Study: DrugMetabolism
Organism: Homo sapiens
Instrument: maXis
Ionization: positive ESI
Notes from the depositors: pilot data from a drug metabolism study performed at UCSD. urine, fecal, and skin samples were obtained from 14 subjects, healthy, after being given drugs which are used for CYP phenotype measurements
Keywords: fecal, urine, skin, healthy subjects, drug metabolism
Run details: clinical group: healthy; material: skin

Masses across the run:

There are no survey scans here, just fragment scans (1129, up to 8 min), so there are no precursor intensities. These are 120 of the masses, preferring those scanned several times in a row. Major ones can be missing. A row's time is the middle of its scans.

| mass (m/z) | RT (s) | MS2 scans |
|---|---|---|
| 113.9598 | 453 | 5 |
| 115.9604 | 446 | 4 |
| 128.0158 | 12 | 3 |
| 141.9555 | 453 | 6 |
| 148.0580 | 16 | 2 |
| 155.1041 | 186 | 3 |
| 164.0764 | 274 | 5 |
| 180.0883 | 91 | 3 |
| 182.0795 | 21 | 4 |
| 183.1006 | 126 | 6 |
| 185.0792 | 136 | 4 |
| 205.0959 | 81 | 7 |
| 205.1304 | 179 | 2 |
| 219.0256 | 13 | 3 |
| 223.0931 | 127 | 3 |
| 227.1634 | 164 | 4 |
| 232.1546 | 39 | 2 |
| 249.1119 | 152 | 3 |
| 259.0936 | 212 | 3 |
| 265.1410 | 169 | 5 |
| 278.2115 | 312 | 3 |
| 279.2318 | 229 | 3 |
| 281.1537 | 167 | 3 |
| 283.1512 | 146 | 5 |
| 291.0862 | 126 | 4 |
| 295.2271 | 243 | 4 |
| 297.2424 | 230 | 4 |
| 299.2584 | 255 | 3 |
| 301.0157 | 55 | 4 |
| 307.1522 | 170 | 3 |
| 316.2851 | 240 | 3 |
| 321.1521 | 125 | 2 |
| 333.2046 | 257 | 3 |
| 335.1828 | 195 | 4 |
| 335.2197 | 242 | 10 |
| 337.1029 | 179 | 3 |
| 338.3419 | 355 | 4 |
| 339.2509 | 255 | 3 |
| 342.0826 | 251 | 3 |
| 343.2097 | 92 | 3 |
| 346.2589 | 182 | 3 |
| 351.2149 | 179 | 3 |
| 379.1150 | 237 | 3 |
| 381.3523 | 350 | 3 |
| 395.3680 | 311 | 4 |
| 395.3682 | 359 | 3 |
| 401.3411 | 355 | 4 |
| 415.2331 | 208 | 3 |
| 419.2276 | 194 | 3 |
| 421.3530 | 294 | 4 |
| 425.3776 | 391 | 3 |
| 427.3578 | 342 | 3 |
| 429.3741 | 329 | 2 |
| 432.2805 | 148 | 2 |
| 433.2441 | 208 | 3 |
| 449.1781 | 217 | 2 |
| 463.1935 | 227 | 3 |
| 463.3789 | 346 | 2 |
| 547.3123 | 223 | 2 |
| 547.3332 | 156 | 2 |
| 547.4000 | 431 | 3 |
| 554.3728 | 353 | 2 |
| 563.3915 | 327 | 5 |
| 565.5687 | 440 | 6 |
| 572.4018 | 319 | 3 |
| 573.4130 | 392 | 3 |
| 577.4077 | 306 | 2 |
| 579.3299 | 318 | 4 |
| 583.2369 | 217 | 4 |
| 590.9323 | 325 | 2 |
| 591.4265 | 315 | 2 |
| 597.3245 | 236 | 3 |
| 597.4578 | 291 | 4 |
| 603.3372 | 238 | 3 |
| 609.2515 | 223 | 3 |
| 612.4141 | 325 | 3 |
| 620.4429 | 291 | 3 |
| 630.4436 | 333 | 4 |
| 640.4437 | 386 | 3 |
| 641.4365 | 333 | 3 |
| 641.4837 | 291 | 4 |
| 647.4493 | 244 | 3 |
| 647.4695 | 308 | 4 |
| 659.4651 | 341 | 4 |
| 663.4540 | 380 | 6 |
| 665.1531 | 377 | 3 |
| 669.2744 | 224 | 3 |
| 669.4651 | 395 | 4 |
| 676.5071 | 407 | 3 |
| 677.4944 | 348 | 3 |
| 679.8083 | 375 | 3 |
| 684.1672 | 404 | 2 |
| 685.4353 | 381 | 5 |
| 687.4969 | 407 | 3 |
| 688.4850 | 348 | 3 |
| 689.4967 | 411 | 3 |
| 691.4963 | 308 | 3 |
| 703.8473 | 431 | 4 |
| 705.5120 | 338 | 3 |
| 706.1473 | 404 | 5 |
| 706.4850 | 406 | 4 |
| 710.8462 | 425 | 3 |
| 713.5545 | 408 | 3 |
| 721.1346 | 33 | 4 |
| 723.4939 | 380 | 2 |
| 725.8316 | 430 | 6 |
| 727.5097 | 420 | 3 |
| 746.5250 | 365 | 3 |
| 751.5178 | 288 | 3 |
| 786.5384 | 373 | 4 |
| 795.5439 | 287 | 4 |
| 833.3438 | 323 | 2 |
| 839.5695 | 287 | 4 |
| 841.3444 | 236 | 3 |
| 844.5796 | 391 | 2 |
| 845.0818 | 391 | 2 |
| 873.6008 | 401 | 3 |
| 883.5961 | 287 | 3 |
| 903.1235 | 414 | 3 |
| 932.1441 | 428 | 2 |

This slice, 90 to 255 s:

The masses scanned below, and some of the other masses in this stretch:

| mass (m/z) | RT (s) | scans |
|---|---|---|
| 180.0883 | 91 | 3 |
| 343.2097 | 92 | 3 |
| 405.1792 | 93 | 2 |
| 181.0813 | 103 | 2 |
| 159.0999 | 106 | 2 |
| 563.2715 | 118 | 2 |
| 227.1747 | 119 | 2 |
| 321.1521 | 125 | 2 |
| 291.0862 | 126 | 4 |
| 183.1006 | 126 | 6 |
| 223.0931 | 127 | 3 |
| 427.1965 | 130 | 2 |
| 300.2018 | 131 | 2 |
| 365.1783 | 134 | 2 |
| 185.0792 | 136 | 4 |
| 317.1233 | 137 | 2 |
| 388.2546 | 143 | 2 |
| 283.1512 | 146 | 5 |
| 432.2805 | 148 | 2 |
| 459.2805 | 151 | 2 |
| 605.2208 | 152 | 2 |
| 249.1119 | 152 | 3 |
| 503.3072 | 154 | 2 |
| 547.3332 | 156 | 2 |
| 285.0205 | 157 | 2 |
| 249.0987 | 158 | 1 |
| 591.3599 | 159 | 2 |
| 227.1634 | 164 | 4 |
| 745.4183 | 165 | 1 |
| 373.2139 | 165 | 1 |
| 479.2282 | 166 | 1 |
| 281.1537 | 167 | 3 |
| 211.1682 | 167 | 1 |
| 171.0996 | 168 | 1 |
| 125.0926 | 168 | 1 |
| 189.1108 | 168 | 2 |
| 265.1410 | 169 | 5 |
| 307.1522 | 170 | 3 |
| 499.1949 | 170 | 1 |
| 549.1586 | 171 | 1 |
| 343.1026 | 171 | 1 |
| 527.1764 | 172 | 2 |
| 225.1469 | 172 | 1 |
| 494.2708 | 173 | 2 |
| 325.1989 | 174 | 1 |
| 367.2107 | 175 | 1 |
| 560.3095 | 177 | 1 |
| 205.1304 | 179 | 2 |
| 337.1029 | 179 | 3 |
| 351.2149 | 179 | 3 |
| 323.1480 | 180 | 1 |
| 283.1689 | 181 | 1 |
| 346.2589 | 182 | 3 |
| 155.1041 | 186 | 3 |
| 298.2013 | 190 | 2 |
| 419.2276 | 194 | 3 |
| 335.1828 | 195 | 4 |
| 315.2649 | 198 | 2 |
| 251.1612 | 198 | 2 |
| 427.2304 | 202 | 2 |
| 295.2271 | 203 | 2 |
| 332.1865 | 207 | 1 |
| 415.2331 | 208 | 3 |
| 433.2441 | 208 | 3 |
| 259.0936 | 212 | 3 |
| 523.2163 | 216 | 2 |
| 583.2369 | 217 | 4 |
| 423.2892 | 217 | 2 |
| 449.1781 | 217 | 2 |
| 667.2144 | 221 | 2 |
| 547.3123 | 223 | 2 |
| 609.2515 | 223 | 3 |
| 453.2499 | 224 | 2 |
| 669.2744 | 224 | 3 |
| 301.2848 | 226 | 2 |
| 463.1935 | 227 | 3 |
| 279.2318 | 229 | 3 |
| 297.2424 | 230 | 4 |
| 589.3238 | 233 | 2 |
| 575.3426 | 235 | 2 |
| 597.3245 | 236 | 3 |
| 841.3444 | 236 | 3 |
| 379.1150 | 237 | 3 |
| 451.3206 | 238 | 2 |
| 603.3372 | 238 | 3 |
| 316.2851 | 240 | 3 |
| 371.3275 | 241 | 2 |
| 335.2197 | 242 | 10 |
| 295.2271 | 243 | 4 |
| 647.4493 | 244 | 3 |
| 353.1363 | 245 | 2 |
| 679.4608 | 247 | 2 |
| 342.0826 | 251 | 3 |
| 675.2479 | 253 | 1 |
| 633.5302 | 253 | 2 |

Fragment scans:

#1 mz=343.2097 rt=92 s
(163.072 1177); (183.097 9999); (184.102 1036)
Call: Composition C16H32NaO6+; not identified further.
Peak assignments:
183.097 C8H16NaO3+

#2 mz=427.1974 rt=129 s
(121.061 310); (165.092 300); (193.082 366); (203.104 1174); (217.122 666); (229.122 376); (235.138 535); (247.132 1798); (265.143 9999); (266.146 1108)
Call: C21H31O9+; most likely C21H30O9 as [M+H]+. No structure assigned.
Peak assignments:
203.104 C13H15O2+
217.122 C14H17O2+
247.132 C15H19O3+
265.143 C15H21O4+

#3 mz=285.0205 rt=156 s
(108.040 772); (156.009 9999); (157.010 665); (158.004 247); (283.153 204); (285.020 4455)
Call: Sulfachloropyridazine, Nc1ccc(S(=O)(=O)Nc2ccc(Cl)nn2)cc1; C10H9ClN4O2S, [M+H]+. No standard was run.
Possible structures for C10H9ClN4O2S [M+H]+ (probability):
Sulfachloropyridazine, Nc1ccc(S(=O)(=O)Nc2ccc(Cl)nn2)cc1, p=0.90
Sulfaclozine, Nc1ccc(S(=O)(=O)Nc2cncc(Cl)n2)cc1, p=0.04
not listed, p=0.06

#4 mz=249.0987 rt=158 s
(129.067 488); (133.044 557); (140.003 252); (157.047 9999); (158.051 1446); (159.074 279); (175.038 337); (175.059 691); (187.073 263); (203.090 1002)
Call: Ion formula probably C10H17O7+. A better scan would help confirm this. Some main peaks are unassigned, so the spectrum may be mixed.

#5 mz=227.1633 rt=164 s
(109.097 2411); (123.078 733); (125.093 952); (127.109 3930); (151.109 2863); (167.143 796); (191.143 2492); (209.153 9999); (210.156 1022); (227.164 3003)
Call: C13H23O3+; most likely C13H22O3 as [M+H]+. No structure assigned.
Peak assignments:
167.143 C11H19O+ (loss of C2H4O2)
191.143 C13H19O+ (loss of 2 H2O)
209.153 C13H21O2+ (loss of H2O)
227.164 precursor

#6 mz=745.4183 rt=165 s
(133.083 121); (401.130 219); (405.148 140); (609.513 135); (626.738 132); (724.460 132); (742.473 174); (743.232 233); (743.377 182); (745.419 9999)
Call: Composition C32H66NaO17+; not identified further. Another ion of the same compound would help confirm this.

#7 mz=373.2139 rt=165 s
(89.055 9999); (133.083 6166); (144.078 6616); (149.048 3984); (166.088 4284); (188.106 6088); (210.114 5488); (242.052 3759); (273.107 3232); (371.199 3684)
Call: Not annotated.

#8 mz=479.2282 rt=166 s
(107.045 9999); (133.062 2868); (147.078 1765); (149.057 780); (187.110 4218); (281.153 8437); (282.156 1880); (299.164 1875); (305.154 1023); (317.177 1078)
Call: Ion formula probably C25H35O9+. A better scan would help confirm this. Some main peaks are unassigned, so the spectrum may be mixed.

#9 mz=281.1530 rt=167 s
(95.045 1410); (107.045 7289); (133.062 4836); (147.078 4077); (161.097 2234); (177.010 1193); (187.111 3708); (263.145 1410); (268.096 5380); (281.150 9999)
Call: Ion formula probably C19H21O2+. A better scan would help confirm this. Some main peaks are unassigned, so the spectrum may be mixed.

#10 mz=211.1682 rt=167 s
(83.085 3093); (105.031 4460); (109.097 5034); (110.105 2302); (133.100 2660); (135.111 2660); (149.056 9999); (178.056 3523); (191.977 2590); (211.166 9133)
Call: Composition C13H23O2+; not identified further. A better scan would help confirm this.

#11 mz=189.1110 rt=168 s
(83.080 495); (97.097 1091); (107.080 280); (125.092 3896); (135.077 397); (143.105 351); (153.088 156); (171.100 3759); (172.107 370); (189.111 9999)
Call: C9H16O4, seen as [M+H]+. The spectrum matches Azelaic acid, O=C(O)CCCCCCCC(=O)O (MSI level 2). Shorthand FA 9:1;O2. A positional isomer or stereoisomer could give the same spectrum.
Peak assignments:
143.105 C8H15O2+ (loss of CH2O2)
171.100 C9H15O3+ (loss of H2O)
189.111 precursor

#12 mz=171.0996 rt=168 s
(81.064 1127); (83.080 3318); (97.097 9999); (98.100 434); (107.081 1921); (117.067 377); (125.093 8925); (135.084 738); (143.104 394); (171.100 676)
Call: Elutes with scan 11, and together they fit one molecule, C9H16O4, as [M+H]+ there and [M+H-H2O]+ here. That would make the ion C9H15O3+.

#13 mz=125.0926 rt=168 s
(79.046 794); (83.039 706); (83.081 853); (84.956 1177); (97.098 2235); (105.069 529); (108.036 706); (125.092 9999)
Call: Ion formula probably C6H14NaO+. A better scan would help confirm this.

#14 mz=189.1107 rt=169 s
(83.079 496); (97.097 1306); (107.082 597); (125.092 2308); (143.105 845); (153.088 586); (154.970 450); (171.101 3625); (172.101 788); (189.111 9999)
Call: Tentatively Azelaic acid, O=C(O)CCCCCCCC(=O)O (C9H16O4, [M+H]+).

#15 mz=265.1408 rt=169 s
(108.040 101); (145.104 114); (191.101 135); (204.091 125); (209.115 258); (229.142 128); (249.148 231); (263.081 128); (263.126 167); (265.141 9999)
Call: Ion formula probably C15H21O4+. A better scan would help confirm this.

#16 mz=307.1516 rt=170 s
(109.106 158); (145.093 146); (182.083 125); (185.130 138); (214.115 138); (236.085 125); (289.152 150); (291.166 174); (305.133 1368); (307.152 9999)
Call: Ion formula probably C15H24NaO5+. A better scan would help confirm this.

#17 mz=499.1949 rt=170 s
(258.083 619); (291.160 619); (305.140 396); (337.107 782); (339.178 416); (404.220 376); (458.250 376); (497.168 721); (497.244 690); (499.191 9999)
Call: Ion formula probably C25H32NaO9+. Another ion of the same compound would help confirm this.

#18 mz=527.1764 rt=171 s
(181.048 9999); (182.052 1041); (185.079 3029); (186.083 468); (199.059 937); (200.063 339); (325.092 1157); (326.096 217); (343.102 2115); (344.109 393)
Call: [M+H]+ of C24H30O13; a weak lead is COc1cc(C(=O)OCC2OC(Oc3cc(OC)c(OC)c(OC)c3)C(O)C(O)C2O)cc(OC)c1O or something close to it.
Peak assignments:
181.048 C9H9O4+
185.079 C9H13O4+
199.059 C9H11O5+
325.092 C15H17O8+
343.102 C15H19O9+
Possible structures for C24H30O13 [M+H]+ (probability):
COc1cc(C(=O)OCC2OC(Oc3cc(OC)c(OC)c(OC)c3)C(O)C(O)C2O)cc(OC)c1O, p=0.12
COc1cc(OC)c(OC2OC(COC(=O)c3cc(OC)c(O)c(OC)c3)C(O)C(O)C2O)c(OC)c1 (in silico), p=0.04
not listed, p=0.84

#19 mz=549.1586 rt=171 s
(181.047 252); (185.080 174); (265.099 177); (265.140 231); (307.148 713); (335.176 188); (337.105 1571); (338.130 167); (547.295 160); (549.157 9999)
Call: Comes out with scan 18, and together they fit one molecule, C24H30O13, as [M+H]+ there and [M+Na]+ here. So this ion is probably C24H30NaO13+.
Peak assignments:
181.047 C7H10NaO4+
185.080 C9H13O4+
307.148 C15H24NaO5+
337.105 C18H18NaO5+
549.157 precursor

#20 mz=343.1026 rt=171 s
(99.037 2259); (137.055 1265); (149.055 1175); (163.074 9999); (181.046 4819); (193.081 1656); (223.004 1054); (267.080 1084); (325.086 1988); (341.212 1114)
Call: Composition C15H19O9+; not identified further. A better scan would help confirm this. Some main peaks are unassigned, so the spectrum may be mixed.

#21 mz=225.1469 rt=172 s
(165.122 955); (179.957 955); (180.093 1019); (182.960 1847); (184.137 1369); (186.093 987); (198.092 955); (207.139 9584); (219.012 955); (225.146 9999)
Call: C13H21O3+; most likely C13H20O3 as [M+H]+. No structure assigned. A better scan would help confirm this.
Peak assignments:
207.139 C13H19O2+ (loss of H2O)
225.146 precursor

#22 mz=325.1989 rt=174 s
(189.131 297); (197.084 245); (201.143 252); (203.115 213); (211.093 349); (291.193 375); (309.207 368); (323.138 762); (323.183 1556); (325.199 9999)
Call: Ion formula probably C16H30NaO5+. A better scan would help confirm this.

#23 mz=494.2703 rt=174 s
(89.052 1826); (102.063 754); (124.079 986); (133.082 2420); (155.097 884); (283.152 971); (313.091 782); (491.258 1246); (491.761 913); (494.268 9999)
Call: Ion formula probably C26H40NO8+. Another ion of the same compound would help confirm this.

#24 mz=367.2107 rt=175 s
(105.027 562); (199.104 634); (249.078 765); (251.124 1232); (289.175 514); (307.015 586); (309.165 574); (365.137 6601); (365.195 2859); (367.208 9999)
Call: Ion formula probably C20H31O6+. A better scan would help confirm this.

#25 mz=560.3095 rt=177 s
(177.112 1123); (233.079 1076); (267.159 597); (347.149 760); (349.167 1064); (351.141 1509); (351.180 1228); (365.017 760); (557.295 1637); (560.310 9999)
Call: Ion formula probably C27H46NO11+. A better scan would help confirm this.

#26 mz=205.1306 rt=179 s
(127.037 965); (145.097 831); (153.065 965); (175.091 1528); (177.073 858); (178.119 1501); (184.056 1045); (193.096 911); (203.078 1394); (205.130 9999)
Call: Composition C10H18N2NaO+; not identified further. A better scan would help confirm this.

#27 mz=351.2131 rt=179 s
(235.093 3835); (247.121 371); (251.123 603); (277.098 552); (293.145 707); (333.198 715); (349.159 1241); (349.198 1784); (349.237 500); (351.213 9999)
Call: Ion formula probably C20H31O5+. A better scan would help confirm this.

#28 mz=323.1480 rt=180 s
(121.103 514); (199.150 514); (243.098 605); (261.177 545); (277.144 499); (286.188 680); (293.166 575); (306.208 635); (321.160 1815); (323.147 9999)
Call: Neutral losses: CH2O2 to 277.144.

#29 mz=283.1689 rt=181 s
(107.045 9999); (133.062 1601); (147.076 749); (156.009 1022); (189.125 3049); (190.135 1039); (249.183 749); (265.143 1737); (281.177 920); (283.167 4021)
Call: Ion formula probably C19H23O2+. Some main peaks are unassigned, so the spectrum may be mixed.

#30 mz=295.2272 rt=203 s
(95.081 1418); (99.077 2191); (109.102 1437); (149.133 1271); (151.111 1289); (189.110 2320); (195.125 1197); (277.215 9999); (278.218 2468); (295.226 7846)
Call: Composition C18H31O3+; not identified further.
Peak assignments:
109.102 C8H13+
149.133 C11H17+
151.111 C10H15O+
277.215 C18H29O2+ (loss of H2O)
295.226 precursor

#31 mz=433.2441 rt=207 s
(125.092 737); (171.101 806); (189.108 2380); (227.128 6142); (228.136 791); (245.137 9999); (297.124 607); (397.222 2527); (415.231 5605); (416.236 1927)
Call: Ion formula probably C21H37O9+.
Peak assignments:
171.101 C9H15O3+
227.128 C12H19O4+
245.137 C12H21O5+
397.222 C21H33O7+ (loss of 2 H2O)
415.231 C21H35O8+ (loss of H2O)

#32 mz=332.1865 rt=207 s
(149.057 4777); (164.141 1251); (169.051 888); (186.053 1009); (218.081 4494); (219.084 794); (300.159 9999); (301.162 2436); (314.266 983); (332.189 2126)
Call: Ion formula probably C19H26NO4+. A better scan would help confirm this.
Peak assignments:
164.141 C11H18N+
169.051 C8H9O4+
186.053 C11H8NO2+
218.081 C12H12NO3+
300.159 C18H22NO3+ (loss of CH4O)

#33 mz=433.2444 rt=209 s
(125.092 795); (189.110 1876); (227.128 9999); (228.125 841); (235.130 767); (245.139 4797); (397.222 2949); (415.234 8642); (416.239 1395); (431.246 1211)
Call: Ion formula probably C21H37O9+.
Peak assignments:
189.110 C9H17O4+
227.128 C12H19O4+
235.130 C14H19O3+
245.139 C12H21O5+
397.222 C21H33O7+ (loss of 2 H2O)
415.234 C21H35O8+ (loss of H2O)

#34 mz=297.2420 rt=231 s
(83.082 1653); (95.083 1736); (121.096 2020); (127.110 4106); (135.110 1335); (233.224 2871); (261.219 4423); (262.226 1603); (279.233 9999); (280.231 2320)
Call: Composition C18H33O3+; not identified further.
Peak assignments:
127.110 C8H15O+
233.224 C17H29+ (loss of CH2O2 + H2O)
261.219 C18H29O+ (loss of 2 H2O)
279.233 C18H31O2+ (loss of H2O)

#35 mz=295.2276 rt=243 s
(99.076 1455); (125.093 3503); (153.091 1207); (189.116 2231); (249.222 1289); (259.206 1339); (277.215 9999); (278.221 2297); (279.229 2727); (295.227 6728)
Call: Composition C18H31O3+; not identified further.
Peak assignments:
153.091 C9H13O2+
249.222 C17H29O+ (loss of CH2O2)
259.206 C18H27O+ (loss of 2 H2O)
277.215 C18H29O2+ (loss of H2O)
295.227 precursor

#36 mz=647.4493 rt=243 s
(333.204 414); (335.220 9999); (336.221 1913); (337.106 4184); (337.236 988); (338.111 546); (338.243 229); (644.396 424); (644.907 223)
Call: Composition C36H64NaO8+; not identified further.

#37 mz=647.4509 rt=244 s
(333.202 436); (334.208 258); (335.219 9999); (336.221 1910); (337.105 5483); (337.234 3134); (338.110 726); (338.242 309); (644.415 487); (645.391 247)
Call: Composition C36H64NaO8+; not identified further.

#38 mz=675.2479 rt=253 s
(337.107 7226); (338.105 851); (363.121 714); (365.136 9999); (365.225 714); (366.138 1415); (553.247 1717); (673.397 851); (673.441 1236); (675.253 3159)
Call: Ranked ion formulas (unconfirmed): C30H43O17+, score 0.38.

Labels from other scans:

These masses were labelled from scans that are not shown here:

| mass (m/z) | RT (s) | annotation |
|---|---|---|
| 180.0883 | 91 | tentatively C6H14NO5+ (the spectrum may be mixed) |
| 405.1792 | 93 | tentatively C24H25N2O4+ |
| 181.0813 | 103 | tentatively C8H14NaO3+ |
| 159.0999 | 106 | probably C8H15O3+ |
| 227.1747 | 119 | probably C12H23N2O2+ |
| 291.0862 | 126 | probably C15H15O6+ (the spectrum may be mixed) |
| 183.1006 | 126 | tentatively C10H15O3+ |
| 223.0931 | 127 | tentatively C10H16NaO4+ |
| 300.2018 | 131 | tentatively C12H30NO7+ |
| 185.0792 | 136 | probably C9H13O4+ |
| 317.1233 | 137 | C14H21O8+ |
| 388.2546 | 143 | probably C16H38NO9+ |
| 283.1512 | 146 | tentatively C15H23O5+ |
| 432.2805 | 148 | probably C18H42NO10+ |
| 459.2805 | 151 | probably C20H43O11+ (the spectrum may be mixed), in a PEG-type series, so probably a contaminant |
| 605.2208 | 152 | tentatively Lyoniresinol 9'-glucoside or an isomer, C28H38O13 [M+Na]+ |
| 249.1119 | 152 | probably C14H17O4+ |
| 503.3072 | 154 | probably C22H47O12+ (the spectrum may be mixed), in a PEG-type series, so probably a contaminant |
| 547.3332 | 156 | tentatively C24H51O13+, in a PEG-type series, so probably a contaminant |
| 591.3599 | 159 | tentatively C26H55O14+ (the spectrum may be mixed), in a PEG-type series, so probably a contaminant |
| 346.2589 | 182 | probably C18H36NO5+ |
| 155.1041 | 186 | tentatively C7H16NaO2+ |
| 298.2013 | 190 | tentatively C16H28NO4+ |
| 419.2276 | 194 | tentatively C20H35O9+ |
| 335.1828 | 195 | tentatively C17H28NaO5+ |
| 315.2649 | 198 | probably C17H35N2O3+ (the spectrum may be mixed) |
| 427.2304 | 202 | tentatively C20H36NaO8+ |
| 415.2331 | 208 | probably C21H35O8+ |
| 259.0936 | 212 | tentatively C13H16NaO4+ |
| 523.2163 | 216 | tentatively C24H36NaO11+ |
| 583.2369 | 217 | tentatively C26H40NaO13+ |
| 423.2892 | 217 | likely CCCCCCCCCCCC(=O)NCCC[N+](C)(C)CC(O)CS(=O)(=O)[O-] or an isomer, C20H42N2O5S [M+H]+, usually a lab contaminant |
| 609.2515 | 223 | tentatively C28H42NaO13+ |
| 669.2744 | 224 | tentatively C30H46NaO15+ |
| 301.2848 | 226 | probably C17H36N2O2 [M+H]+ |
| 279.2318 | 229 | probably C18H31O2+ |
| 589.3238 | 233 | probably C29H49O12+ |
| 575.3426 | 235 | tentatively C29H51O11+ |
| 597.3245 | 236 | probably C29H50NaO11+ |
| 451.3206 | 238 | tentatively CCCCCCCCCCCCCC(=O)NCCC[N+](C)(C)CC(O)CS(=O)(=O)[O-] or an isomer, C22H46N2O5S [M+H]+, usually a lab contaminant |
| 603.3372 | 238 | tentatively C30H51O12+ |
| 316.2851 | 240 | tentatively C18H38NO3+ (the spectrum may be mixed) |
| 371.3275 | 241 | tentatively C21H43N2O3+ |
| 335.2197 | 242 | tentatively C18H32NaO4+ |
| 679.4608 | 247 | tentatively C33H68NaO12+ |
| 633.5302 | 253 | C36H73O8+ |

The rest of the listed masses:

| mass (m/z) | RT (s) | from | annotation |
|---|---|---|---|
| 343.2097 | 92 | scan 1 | C16H32NaO6+ |
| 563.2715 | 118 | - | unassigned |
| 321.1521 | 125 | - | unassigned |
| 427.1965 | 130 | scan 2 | probably C21H30O9 [M+H]+ |
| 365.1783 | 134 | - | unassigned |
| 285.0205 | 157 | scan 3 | Sulfachloropyridazine, C10H9ClN4O2S [M+H]+, often an added standard |
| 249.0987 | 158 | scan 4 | tentatively C10H17O7+ (the spectrum may be mixed) |
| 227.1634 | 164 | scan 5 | probably C13H22O3 [M+H]+ |
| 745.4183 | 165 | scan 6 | probably C32H66NaO17+ |
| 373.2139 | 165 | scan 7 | unassigned |
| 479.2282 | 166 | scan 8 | tentatively C25H35O9+ (the spectrum may be mixed) |
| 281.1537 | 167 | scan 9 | tentatively C19H21O2+ (the spectrum may be mixed) |
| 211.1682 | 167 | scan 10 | probably C13H23O2+ |
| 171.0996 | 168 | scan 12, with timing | probably [M+H-H2O]+ of the molecule that gives 189.1108 (putatively Azelaic acid) |
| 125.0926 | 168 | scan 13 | tentatively C6H14NaO+ |
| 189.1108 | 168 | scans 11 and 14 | putatively Azelaic acid, C9H16O4 [M+H]+ |
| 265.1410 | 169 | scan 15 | tentatively C15H21O4+ |
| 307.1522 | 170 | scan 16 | tentatively C15H24NaO5+ |
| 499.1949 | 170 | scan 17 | tentatively C25H32NaO9+ |
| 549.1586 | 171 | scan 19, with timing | probably [M+Na]+ of the molecule that gives 527.1764 (C24H30O13) |
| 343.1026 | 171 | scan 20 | probably C15H19O9+ (the spectrum may be mixed) |
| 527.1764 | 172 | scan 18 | tentatively COc1cc(C(=O)OCC2OC(Oc3cc(OC)c(OC)c(OC)c3)C(O)C(O)C2O)cc(OC)c1O or an isomer, C24H30O13 [M+H]+ |
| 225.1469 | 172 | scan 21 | probably C13H20O3 [M+H]+ |
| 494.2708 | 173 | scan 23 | tentatively C26H40NO8+ |
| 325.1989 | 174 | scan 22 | tentatively C16H30NaO5+ |
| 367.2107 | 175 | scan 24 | tentatively C20H31O6+ |
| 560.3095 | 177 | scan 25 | tentatively C27H46NO11+ |
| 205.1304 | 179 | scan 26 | probably C10H18N2NaO+ |
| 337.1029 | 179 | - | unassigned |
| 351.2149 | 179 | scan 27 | tentatively C20H31O5+ |
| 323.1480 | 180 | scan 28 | unassigned |
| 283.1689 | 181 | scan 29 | tentatively C19H23O2+ (the spectrum may be mixed) |
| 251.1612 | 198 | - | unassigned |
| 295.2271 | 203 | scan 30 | C18H31O3+ |
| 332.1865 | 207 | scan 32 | tentatively C19H26NO4+ |
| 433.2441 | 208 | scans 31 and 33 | tentatively C21H37O9+ |
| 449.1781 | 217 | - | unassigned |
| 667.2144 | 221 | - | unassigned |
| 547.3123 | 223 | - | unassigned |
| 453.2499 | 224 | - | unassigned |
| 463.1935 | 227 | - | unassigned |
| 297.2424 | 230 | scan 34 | C18H33O3+ |
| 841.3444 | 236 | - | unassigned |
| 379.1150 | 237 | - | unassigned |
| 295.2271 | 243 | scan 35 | C18H31O3+ |
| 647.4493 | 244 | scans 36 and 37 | C36H64NaO8+ |
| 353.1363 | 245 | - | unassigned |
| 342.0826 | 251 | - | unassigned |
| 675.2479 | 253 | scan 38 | unassigned |

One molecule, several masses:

- At 168 s, 2 masses probably come from one molecule, putatively Azelaic acid (C9H16O4): 189.1108 [M+H]+ and 171.0996 [M+H-H2O]+.
- At 172 s, 2 masses probably come from one molecule, tentatively COc1cc(C(=O)OCC2OC(Oc3cc(OC)c(OC)c(OC)c3)C(O)C(O)C2O)cc(OC)c1O or an isomer (C24H30O13): 527.1764 [M+H]+ and 549.1586 [M+Na]+.